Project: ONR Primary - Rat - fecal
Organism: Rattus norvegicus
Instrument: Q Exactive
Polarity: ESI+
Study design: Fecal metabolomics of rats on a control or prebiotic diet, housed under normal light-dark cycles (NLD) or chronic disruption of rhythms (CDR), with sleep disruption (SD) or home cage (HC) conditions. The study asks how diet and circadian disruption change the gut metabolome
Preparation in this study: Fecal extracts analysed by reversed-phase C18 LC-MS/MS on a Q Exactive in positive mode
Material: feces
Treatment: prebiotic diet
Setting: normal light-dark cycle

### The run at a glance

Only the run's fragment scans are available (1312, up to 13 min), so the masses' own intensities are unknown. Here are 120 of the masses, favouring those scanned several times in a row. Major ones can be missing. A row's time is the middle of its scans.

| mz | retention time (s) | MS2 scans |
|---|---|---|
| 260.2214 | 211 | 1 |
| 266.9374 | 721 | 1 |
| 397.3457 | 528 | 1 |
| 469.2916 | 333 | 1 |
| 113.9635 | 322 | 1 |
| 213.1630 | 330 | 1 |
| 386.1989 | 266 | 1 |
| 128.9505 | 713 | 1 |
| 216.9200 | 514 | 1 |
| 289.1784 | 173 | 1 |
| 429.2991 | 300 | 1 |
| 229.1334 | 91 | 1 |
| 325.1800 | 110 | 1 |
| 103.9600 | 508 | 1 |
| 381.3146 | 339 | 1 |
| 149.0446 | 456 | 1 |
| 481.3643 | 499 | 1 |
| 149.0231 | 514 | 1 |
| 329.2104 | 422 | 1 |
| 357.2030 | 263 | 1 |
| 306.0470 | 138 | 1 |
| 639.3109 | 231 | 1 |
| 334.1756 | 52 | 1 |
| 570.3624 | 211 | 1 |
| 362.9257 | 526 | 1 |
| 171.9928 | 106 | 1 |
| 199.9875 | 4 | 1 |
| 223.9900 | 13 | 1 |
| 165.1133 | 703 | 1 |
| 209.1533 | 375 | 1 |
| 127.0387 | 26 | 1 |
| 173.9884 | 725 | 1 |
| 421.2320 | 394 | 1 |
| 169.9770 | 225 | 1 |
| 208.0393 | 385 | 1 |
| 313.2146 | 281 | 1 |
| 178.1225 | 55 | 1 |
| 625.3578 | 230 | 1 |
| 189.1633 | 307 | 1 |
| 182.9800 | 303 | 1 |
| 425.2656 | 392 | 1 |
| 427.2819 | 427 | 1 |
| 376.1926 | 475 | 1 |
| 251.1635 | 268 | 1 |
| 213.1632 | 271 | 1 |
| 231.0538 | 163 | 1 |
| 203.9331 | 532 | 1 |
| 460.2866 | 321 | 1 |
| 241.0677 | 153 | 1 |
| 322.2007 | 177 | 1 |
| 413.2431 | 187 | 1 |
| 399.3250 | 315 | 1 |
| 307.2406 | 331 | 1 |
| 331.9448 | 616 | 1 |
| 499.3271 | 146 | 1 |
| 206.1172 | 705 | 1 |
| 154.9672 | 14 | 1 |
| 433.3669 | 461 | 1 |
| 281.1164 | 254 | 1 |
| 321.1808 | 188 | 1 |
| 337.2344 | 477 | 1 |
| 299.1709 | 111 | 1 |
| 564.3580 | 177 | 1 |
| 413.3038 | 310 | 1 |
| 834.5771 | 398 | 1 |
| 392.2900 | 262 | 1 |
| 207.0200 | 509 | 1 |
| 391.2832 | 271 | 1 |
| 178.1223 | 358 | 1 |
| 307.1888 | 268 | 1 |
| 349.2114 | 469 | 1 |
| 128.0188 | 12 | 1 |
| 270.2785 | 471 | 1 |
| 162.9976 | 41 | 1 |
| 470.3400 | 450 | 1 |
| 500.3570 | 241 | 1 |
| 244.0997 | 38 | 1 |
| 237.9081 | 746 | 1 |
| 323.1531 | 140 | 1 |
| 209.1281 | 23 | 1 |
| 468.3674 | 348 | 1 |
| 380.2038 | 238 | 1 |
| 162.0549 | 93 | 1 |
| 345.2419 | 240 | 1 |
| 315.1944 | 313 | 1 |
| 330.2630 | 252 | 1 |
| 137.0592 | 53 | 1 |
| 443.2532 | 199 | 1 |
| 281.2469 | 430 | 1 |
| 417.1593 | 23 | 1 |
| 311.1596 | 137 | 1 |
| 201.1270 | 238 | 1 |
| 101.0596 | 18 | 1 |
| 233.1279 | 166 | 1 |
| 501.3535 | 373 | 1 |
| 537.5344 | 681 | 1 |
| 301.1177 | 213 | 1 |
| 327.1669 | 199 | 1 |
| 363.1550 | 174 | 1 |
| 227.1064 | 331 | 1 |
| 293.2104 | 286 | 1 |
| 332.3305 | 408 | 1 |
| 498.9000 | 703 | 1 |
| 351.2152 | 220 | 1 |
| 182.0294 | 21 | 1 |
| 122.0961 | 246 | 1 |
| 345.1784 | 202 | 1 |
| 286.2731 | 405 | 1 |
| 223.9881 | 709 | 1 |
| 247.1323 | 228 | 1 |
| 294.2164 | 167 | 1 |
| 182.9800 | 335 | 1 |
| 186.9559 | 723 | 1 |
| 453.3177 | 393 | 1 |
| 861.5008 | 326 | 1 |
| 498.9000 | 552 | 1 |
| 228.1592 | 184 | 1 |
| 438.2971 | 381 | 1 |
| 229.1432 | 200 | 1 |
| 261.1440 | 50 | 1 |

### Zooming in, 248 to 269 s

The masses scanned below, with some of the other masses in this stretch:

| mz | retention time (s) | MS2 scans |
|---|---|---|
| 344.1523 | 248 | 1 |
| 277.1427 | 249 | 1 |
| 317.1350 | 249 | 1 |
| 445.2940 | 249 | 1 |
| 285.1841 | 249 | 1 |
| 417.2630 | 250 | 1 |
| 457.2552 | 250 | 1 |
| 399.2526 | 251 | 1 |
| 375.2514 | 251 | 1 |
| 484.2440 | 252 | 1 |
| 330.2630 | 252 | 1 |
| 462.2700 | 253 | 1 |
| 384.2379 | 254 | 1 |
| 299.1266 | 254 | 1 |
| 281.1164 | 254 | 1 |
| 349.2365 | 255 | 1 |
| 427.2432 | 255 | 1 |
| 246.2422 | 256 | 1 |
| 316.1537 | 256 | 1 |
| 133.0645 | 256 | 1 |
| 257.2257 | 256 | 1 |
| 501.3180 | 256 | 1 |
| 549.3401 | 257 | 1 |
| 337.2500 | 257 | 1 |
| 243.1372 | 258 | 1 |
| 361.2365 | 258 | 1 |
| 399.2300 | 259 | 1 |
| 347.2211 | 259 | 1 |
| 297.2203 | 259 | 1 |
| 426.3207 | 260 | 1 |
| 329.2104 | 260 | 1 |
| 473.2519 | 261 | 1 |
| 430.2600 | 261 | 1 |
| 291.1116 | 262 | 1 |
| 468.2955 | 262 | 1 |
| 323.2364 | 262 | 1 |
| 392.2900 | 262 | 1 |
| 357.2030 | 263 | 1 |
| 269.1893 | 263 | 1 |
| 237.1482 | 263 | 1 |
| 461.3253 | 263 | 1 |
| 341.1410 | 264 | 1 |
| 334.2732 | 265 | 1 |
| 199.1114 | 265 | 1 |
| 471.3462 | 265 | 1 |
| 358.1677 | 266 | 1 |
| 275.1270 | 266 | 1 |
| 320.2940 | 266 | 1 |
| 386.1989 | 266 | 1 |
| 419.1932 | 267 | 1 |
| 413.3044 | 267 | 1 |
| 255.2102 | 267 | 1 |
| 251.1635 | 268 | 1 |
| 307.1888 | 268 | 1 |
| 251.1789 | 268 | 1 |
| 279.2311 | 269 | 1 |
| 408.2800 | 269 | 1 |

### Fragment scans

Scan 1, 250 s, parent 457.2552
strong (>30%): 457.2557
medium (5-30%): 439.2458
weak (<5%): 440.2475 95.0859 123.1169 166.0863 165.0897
C25H38NaO6+; most likely C25H38O6 as [M+Na]+. No structure assigned. (p = 0.88).
Peak formulas, by exact mass:
457.2557 = C25H38NaO6+ precursor
439.2458 = C25H36NaO5+ (H2O lost)
123.1169 = C9H15+
95.0859 = C7H11+

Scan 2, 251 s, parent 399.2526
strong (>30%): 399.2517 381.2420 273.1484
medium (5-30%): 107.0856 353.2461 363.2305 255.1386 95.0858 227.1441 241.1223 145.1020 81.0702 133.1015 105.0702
The ion is C25H35O4+. (p = 1.00). Likely class: Prenol lipids.
Peak formulas, by exact mass:
399.2517 = C25H35O4+ precursor
381.2420 = C25H33O3+ (H2O lost)
363.2305 = C25H31O2+ (2 H2O lost)
353.2461 = C24H33O2+ (CH2O2 lost)
273.1484 = C17H21O3+
255.1386 = C17H19O2+
241.1223 = C16H17O2+
145.1020 = C11H13+
133.1015 = C10H13+
107.0856 = C8H11+
105.0702 = C8H9+
95.0858 = C7H11+
81.0702 = C6H9+

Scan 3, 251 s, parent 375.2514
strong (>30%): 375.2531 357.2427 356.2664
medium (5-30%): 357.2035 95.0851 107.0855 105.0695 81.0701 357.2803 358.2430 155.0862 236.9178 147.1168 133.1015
Tentative composition C23H35O4+. (p = 0.71).
Peak formulas, by exact mass:
375.2531 = C23H35O4+ precursor
357.2427 = C23H33O3+ (H2O lost)
155.0862 = C12H11+
147.1168 = C11H15+
133.1015 = C10H13+
107.0855 = C8H11+
105.0695 = C8H9+
95.0851 = C7H11+
81.0701 = C6H9+
Structure candidates for C23H34O4 [M+H]+, most likely first:
CC12CCC(O)CC1CCC1C2CCC2(C)C3CCC12OC1OC(=O)CC13: 0.10
21-acetoxypregnenolone, CC(=O)OCC(=O)C1CCC2C3CC=C4CC(O)CCC4(C)C3CCC12C: 0.05
CC12CCC(O)(O)CC1CCC1C2CCC2(C)C(C3=CC(=O)OC3)CCC12: 0.04
none of these: 0.81

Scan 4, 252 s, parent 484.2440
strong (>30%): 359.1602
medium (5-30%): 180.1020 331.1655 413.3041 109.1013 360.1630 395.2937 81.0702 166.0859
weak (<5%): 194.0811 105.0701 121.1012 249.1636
C26H34N3O6+; most likely C26H33N3O6 as [M+H]+. No structure assigned. (p = 0.89).
Peak formulas, by exact mass:
359.1602 = C19H23N2O5+
331.1655 = C18H23N2O4+
249.1636 = C19H21+
194.0811 = C10H12NO3+
180.1020 = C10H14NO2+
166.0859 = C9H12NO2+
121.1012 = C9H13+
109.1013 = C8H13+
105.0701 = C8H9+
81.0702 = C6H9+

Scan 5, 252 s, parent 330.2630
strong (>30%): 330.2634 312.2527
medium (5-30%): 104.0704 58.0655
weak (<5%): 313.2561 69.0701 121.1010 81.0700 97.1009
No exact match. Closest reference: 3-hydroxytetradecanoyl leucine, CCCCCCCCCCCC(O)CC(=O)NC(CC(C)C)C(=O)O ([M+H]+ 358.2952), shifted by -28.0313 (-C2H4). Ion C18H36NO4+, neutral C18H35NO4. Treat the relationship as a lead only.
Peak formulas, by exact mass:
330.2634 = C18H36NO4+ precursor
312.2527 = C18H34NO3+ (H2O lost)
121.1010 = C9H13+
104.0704 = C4H10NO2+
97.1009 = C7H13+
81.0700 = C6H9+
69.0701 = C5H9+
58.0655 = C3H8N+

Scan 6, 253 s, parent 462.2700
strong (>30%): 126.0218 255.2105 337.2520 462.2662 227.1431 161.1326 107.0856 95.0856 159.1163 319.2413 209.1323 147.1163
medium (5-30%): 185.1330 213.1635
Fragments with one fitting formula: 161.1326 C12H17+, 159.1163 C12H15+, 147.1163 C11H15+, 107.0856 C8H11+, 95.0856 C7H11+.

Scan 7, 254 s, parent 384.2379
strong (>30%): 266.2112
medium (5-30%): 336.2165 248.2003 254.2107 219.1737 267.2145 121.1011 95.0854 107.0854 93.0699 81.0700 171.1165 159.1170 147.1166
Tentative composition C20H34NO6+. (p = 0.76).
Peak formulas, by exact mass:
336.2165 = C19H30NO4+ (CH4O2 lost)
266.2112 = C16H28NO2+
254.2107 = C15H28NO2+
248.2003 = C16H26NO+
219.1737 = C15H23O+
171.1165 = C13H15+
159.1170 = C12H15+
147.1166 = C11H15+
121.1011 = C9H13+
107.0854 = C8H11+
95.0854 = C7H11+
93.0699 = C7H9+
81.0700 = C6H9+

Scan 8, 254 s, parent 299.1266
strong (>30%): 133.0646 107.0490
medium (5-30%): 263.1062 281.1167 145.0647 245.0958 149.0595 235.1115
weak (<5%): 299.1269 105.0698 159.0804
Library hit: Enterolactone; C18H18O4; [M+H]+; O=C1OCC(Cc2cccc(O)c2)C1Cc1cccc(O)c1.
Peak formulas, by exact mass:
299.1269 = C18H19O4+ precursor
281.1167 = C18H17O3+ (H2O lost)
263.1062 = C18H15O2+ (2 H2O lost)
245.0958 = C18H13O+ (3 H2O lost)
235.1115 = C17H15O+ (CH2O2 + H2O lost)
159.0804 = C11H11O+
149.0595 = C9H9O2+
145.0647 = C10H9O+
133.0646 = C9H9O+
107.0490 = C7H7O+ (piece *Cc1cccc(O)c1)
105.0698 = C8H9+

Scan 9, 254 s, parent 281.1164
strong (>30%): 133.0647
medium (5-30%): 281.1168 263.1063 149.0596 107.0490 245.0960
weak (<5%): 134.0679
Comes out with scan 8, and the two masses fit one molecule, C18H18O4, as [M+H]+ there and [M+H-H2O]+ here. So this ion is probably C18H17O3+.
Peak formulas, by exact mass:
281.1168 = C18H17O3+ precursor
263.1063 = C18H15O2+ (H2O lost)
245.0960 = C18H13O+ (2 H2O lost)
149.0596 = C9H9O2+
133.0647 = C9H9O+
107.0490 = C7H7O+

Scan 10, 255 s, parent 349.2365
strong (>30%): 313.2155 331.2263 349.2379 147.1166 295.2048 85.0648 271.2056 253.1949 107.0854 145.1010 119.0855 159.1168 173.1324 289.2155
Tentatively Alfadolone, CC12CC(=O)C3C(CCC4CC(O)CCC43C)C1CCC2C(=O)CO or a related isomer (C21H32O4, [M+H]+). (p = 0.66).
Peak formulas, by exact mass:
349.2379 = C21H33O4+ precursor
331.2263 = C21H31O3+ (H2O lost)
313.2155 = C21H29O2+ (2 H2O lost)
295.2048 = C21H27O+ (3 H2O lost)
289.2155 = C19H29O2+ (C2H4O2 lost)
271.2056 = C19H27O+ (C2H6O3 lost)
253.1949 = C19H25+
173.1324 = C13H17+
159.1168 = C12H15+
147.1166 = C11H15+
145.1010 = C11H13+
119.0855 = C9H11+
107.0854 = C8H11+
85.0648 = C5H9O+
Structure candidates for C21H32O4 [M+H]+, most likely first:
Alfadolone, CC12CC(=O)C3C(CCC4CC(O)CCC43C)C1CCC2C(=O)CO: 0.45
CC(=O)C1(O)CCC2C3CCC4CC(O)CCC4(C)C3C(=O)CC21C: 0.20
CC(=O)C1CCC2C3CCC4CC(O)C(O)CC4(C)C3C(=O)CC12C: 0.07
none of these: 0.28

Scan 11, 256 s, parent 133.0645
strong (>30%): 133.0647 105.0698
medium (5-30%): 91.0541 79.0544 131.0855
The ion is C9H9O+. (p = 1.00).
Peak formulas, by exact mass:
133.0647 = C9H9O+ precursor
105.0698 = C8H9+ (CO lost)
91.0541 = C7H7+ (C2H2O lost)
79.0544 = C6H7+ (C3H2O lost)

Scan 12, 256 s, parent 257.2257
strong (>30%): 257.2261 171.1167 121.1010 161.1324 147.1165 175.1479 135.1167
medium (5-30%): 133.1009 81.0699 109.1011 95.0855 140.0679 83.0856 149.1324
The ion is C19H29+. (p = 1.00).
Peak formulas, by exact mass:
257.2261 = C19H29+ precursor
175.1479 = C13H19+ (C6H10 lost)
171.1167 = C13H15+ (C6H14 lost)
161.1324 = C12H17+ (C7H12 lost)
149.1324 = C11H17+
147.1165 = C11H15+
135.1167 = C10H15+
133.1009 = C10H13+
121.1010 = C9H13+
109.1011 = C8H13+
95.0855 = C7H11+
83.0856 = C6H11+
81.0699 = C6H9+
Structure candidates, most likely first:
Androstane-3,17-diol, CC12CCC3C(CCC4CC(O)CCC43C)C1CCC2O as [M+H-2H2O]+: 0.08
CC12CCCC1C1CC=C3CC(O)CCC3(C)C1CC2 as [M+H-H2O]+: 0.08
CC12CCCC=C1CCC1C2CCC2(C)C(O)CCC12 as [M+H-H2O]+: 0.08
none of these: 0.76

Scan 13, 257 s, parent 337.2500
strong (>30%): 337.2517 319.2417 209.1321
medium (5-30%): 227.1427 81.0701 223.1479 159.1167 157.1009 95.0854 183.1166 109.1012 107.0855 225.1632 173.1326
Tentative composition C24H33O+. (p = 0.84).
Peak formulas, by exact mass:
337.2517 = C24H33O+ precursor
319.2417 = C24H31+ (H2O lost)
227.1427 = C16H19O+
225.1632 = C17H21+
223.1479 = C17H19+
209.1321 = C16H17+
183.1166 = C14H15+
173.1326 = C13H17+
159.1167 = C12H15+
157.1009 = C12H13+
109.1012 = C8H13+
107.0855 = C8H11+
95.0854 = C7H11+
81.0701 = C6H9+

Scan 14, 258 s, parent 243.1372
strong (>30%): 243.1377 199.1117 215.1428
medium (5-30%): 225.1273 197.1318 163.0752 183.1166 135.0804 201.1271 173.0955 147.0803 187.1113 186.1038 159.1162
The ion is C16H19O2+. (p = 1.00).
Peak formulas, by exact mass:
243.1377 = C16H19O2+ precursor
225.1273 = C16H17O+ (H2O lost)
215.1428 = C15H19O+ (CO lost)
201.1271 = C14H17O+ (C2H2O lost)
199.1117 = C14H15O+ (C2H4O lost)
197.1318 = C15H17+ (CH2O2 lost)
187.1113 = C13H15O+ (C3H4O lost)
186.1038 = C13H14O+•
183.1166 = C14H15+ (C2H4O2 lost)
173.0955 = C12H13O+ (C4H6O lost)
163.0752 = C10H11O2+ (C6H8 lost)
159.1162 = C12H15+ (C4H4O2 lost)
147.0803 = C10H11O+ (C6H8O lost)
135.0804 = C9H11O+

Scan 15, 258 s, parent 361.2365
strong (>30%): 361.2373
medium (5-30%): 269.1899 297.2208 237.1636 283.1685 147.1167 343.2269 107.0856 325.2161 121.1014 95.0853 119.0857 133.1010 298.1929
The ion is C22H33O4+. (p = 1.00).
Peak formulas, by exact mass:
361.2373 = C22H33O4+ precursor
343.2269 = C22H31O3+ (H2O lost)
325.2161 = C22H29O2+ (2 H2O lost)
298.1929 = C20H26O2+•
297.2208 = C21H29O+ (CH2O2 + H2O lost)
283.1685 = C19H23O2+
269.1899 = C19H25O+ (C3H8O3 lost)
147.1167 = C11H15+
133.1010 = C10H13+
121.1014 = C9H13+
119.0857 = C9H11+
107.0856 = C8H11+
95.0853 = C7H11+

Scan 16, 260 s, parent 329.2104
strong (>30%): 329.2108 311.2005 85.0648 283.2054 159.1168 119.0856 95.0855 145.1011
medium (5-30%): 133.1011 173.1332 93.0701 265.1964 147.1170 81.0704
Level 3: related to the [M+H-H2O]+ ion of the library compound, CC1(C(=O)O)CCCC2(C)C1CCC13CC(CCC21)C1(CO)OC31, with +C (+12.0000 Da). That gives C21H29O3+. The link is tentative.
Peak formulas, by exact mass:
329.2108 = C21H29O3+ precursor
311.2005 = C21H27O2+ (H2O lost)
283.2054 = C20H27O+ (CH2O2 lost)
173.1332 = C13H17+
159.1168 = C12H15+
147.1170 = C11H15+
145.1011 = C11H13+
133.1011 = C10H13+
119.0856 = C9H11+
95.0855 = C7H11+
93.0701 = C7H9+
81.0704 = C6H9+

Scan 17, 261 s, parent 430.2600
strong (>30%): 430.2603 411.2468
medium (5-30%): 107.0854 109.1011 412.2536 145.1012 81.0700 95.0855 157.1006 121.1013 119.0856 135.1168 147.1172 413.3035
Fragments with one fitting formula: 157.1006 C12H13+, 147.1172 C11H15+, 145.1012 C11H13+, 135.1168 C10H15+, 121.1013 C9H13+, 119.0856 C9H11+, 109.1011 C8H13+, 107.0854 C8H11+, 95.0855 C7H11+, 81.0700 C6H9+.

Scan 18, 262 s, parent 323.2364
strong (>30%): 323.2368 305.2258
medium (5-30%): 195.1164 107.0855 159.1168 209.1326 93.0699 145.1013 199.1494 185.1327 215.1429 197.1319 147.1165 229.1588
The ion is C23H31O+. (p = 0.98).
Peak formulas, by exact mass:
323.2368 = C23H31O+ precursor
305.2258 = C23H29+ (H2O lost)
229.1588 = C16H21O+ (C7H10 lost)
215.1429 = C15H19O+
209.1326 = C16H17+
197.1319 = C15H17+
195.1164 = C15H15+
185.1327 = C14H17+
159.1168 = C12H15+
147.1165 = C11H15+
145.1013 = C11H13+
107.0855 = C8H11+
93.0699 = C7H9+

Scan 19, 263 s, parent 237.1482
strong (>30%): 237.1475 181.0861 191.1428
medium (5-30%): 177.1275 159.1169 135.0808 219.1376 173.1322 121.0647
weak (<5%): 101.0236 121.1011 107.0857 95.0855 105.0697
The ion is C14H21O3+. (p = 1.00).
Peak formulas, by exact mass:
237.1475 = C14H21O3+ precursor
219.1376 = C14H19O2+ (H2O lost)
191.1428 = C13H19O+ (CH2O2 lost)
181.0861 = C10H13O3+ (C4H8 lost)
177.1275 = C12H17O+ (C2H4O2 lost)
173.1322 = C13H17+ (CH2O2 + H2O lost)
159.1169 = C12H15+ (C2H6O3 lost)
135.0808 = C9H11O+
121.1011 = C9H13+
121.0647 = C8H9O+
107.0857 = C8H11+
105.0697 = C8H9+
101.0236 = C4H5O3+
95.0855 = C7H11+

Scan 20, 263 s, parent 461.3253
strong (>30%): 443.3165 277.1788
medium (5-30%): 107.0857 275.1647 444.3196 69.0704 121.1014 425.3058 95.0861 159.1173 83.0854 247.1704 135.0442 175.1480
The ion is C28H45O5+. (p = 0.99).
Peak formulas, by exact mass:
443.3165 = C28H43O4+ (H2O lost)
425.3058 = C28H41O3+ (2 H2O lost)
277.1788 = C17H25O3+
275.1647 = C17H23O3+
175.1480 = C13H19+
159.1173 = C12H15+
135.0442 = C8H7O2+
121.1014 = C9H13+
107.0857 = C8H11+
95.0861 = C7H11+
83.0854 = C6H11+
69.0704 = C5H9+

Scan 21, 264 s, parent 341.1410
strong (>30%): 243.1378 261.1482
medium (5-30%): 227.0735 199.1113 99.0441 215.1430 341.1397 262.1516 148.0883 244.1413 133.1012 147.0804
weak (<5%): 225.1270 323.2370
The ion is C17H25O5S+. This ion alone may not settle the call. (p = 0.93).
Peak formulas, by exact mass:
341.1397 = C17H25O5S+ precursor
261.1482 = C16H21O3+ (CH4O2S lost)
243.1378 = C16H19O2+
227.0735 = C11H15O3S+
225.1270 = C16H17O+
215.1430 = C15H19O+
199.1113 = C14H15O+
147.0804 = C10H11O+
133.1012 = C10H13+
99.0441 = C5H7O2+

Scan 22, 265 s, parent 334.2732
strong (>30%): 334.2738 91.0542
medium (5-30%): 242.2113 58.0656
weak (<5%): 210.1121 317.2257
C21H36NO2+; most likely C21H36NO2 as [M]+. No structure assigned. (p = 0.93).
Peak formulas, by exact mass:
334.2738 = C21H36NO2+ precursor
242.2113 = C14H28NO2+ (C7H8 lost)
91.0542 = C7H7+
58.0656 = C3H8N+
Structure candidates for C21H36NO2 [M]+, most likely first:
C[N+](C)(CCCCCCCCCCCC(=O)O)Cc1ccccc1 (in silico): 0.22
none of these: 0.78

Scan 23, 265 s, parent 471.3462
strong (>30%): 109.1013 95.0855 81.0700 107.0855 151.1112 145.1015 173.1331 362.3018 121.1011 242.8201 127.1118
C30H47O4+; most likely C30H46O4 as [M+H]+. No structure assigned. (p = 1.00).
Peak formulas, by exact mass:
173.1331 = C13H17+
151.1112 = C10H15O+
145.1015 = C11H13+
127.1118 = C8H15O+
121.1011 = C9H13+
109.1013 = C8H13+
107.0855 = C8H11+
95.0855 = C7H11+
81.0700 = C6H9+
Structure candidates for C30H46O4 [M+H]+, most likely first:
3beta-3,24-Dihydroxy-9(11),12-oleanadien-30-oic acid, CC1(C(=O)O)CCC2(C)CCC3(C)C(=CC=C4C5(C)CCC(O)C(C)(CO)C5CCC43C)C2C1: 0.06
C=C(CO)C1CCC2C3(C)CCC(C(C)CCC=C(C)C=O)C3(C)CCC23CC13CCC(=O)O: 0.06
11-Keto-beta-boswellic acid, CC1CCC2(C)CCC3(C)C(=CC(=O)C4C5(C)CCC(O)C(C)(C(=O)O)C5CCC43C)C2C1C: 0.05
CC1(C)OC1C1CC(C2CCC3(C)C4=CCC5C(C)(C)C(=O)CCC5(C)C4CCC23C)C(O)O1: 0.04
none of these: 0.79

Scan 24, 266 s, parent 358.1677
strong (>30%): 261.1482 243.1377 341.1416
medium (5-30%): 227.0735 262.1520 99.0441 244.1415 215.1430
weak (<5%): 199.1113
The ion is C17H28NO5S+. (p = 0.97).
Peak formulas, by exact mass:
341.1416 = C17H25O5S+ (NH3 lost)
261.1482 = C16H21O3+
243.1377 = C16H19O2+
227.0735 = C11H15O3S+
215.1430 = C15H19O+
199.1113 = C14H15O+
99.0441 = C5H7O2+

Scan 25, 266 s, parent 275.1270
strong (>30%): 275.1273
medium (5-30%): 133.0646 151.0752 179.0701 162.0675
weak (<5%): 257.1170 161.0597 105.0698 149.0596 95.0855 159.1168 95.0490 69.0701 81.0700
The ion is C16H19O4+. (p = 1.00).
Peak formulas, by exact mass:
275.1273 = C16H19O4+ precursor
257.1170 = C16H17O3+ (H2O lost)
179.0701 = C10H11O3+ (C6H8O lost)
162.0675 = C10H10O2+•
161.0597 = C10H9O2+
159.1168 = C12H15+
151.0752 = C9H11O2+
149.0596 = C9H9O2+
133.0646 = C9H9O+
105.0698 = C8H9+
95.0855 = C7H11+
95.0490 = C6H7O+
81.0700 = C6H9+
69.0701 = C5H9+

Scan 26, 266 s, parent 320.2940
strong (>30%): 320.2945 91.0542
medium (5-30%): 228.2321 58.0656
C21H38NO+; most likely C21H38NO as [M]+. No structure assigned. (p = 0.95).
Peak formulas, by exact mass:
320.2945 = C21H38NO+ precursor
228.2321 = C14H30NO+ (C7H8 lost)
91.0542 = C7H7+
58.0656 = C3H8N+
Structure candidates for C21H38NO [M]+, most likely first:
benzyl-(12-hydroxydodecyl)-dimethylazanium, C[N+](C)(CCCCCCCCCCCCO)Cc1ccccc1: 0.48
benzyl-(2-hydroxydodecyl)-dimethylazanium, CCCCCCCCCCC(O)C[N+](C)(C)Cc1ccccc1: 0.12
benzyl-(11-hydroxydodecyl)-dimethylazanium, CC(O)CCCCCCCCCC[N+](C)(C)Cc1ccccc1: 0.10
none of these: 0.30

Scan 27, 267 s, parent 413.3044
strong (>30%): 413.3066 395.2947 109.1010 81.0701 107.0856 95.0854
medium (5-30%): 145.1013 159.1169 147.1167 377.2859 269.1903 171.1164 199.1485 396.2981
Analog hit: 9-acetyl-17-hydroxy-10,14-dimethyl-20-oxahexacyclo[11.9.0.0<2,10>.0<4,9>.0<14, 19>.0<19,21>]docosane | CC(=O)C12CCCCC1CC1C3CC4OC45CC(O)CCC5(C)C3CCC12C | [M+H-H2O]+ | delta +44.0262 | +C2H4O. Ion formula C27H41O3+. The formula is firmer than the structure.
Peak formulas, by exact mass:
413.3066 = C27H41O3+ precursor
395.2947 = C27H39O2+ (H2O lost)
269.1903 = C19H25O+
199.1485 = C15H19+
171.1164 = C13H15+
159.1169 = C12H15+
147.1167 = C11H15+
145.1013 = C11H13+
109.1010 = C8H13+
107.0856 = C8H11+
95.0854 = C7H11+
81.0701 = C6H9+

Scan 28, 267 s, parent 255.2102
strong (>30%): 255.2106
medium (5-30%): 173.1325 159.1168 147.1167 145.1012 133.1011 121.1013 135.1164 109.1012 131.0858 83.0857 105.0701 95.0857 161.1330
The ion is C19H27+. (p = 1.00). Likely class: Steroids and steroid derivatives.
Peak formulas, by exact mass:
255.2106 = C19H27+ precursor
173.1325 = C13H17+ (C6H10 lost)
161.1330 = C12H17+ (C7H10 lost)
159.1168 = C12H15+ (C7H12 lost)
147.1167 = C11H15+
145.1012 = C11H13+
135.1164 = C10H15+
133.1011 = C10H13+
131.0858 = C10H11+
121.1013 = C9H13+
109.1012 = C8H13+
105.0701 = C8H9+
95.0857 = C7H11+
83.0857 = C6H11+

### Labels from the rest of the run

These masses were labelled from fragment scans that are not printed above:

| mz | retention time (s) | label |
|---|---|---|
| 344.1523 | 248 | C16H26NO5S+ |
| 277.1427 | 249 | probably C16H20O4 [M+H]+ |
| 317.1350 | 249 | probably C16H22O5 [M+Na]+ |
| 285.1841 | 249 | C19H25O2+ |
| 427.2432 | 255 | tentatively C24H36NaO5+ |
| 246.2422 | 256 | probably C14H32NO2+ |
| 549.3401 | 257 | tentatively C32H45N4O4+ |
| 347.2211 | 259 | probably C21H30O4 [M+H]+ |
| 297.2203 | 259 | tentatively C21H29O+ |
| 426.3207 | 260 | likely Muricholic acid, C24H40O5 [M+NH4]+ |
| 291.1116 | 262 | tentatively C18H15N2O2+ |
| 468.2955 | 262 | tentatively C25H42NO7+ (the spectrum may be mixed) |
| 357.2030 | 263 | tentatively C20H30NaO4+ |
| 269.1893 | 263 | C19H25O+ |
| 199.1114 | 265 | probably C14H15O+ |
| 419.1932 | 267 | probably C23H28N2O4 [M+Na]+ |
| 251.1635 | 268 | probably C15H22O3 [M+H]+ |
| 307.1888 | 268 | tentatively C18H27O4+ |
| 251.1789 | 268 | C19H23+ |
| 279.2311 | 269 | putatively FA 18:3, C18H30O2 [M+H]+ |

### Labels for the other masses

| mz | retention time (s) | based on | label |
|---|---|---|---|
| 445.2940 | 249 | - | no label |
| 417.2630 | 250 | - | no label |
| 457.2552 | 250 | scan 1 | probably C25H38O6 [M+Na]+ |
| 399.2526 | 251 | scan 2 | C25H35O4+ |
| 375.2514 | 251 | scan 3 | tentatively C23H35O4+ |
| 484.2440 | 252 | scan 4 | probably C26H33N3O6 [M+H]+ |
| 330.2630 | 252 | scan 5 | probably C18H35NO4 [M+H]+ |
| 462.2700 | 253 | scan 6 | no label |
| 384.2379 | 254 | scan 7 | tentatively C20H34NO6+ |
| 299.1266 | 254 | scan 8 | putatively Enterolactone, C18H18O4 [M+H]+ |
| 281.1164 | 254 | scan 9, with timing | probably [M+H-H2O]+ of the molecule that gives 299.1266 (putatively Enterolactone) |
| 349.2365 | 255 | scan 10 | tentatively Alfadolone or an isomer, C21H32O4 [M+H]+ |
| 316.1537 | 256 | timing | probably [M+NH4]+ of the molecule that gives 299.1266 (putatively Enterolactone) |
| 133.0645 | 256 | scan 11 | C9H9O+ |
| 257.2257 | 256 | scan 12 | C19H29+ |
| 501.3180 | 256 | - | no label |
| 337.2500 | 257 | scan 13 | tentatively C24H33O+ |
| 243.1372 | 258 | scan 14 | C16H19O2+ |
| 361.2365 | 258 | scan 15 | C22H33O4+ |
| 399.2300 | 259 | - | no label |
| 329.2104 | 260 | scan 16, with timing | probably [M+H-H2O]+ of the molecule that gives 347.2211 (C21H30O4) |
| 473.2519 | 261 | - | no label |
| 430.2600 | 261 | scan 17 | no label |
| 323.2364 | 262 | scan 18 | C23H31O+ |
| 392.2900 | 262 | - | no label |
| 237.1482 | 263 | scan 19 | C14H21O3+ |
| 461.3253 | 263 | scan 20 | C28H45O5+ |
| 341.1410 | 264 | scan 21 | probably C17H25O5S+ |
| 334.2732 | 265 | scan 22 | probably C21H36NO2 [M]+ |
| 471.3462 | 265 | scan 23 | probably C30H46O4 [M+H]+ |
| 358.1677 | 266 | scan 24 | C17H28NO5S+ |
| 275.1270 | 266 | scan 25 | C16H19O4+ |
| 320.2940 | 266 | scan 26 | probably C21H38NO [M]+ |
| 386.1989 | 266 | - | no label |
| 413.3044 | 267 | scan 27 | C27H41O3+ |
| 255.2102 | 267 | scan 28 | C19H27+ |
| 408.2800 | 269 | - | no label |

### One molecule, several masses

- At 254 s, 3 masses probably come from one molecule, putatively Enterolactone (C18H18O4): 299.1266 [M+H]+, 316.1537 [M+NH4]+ and 281.1164 [M+H-H2O]+.
- At 259 s, 2 masses probably come from one molecule, C21H30O4: 347.2211 [M+H]+ and 329.2104 [M+H-H2O]+.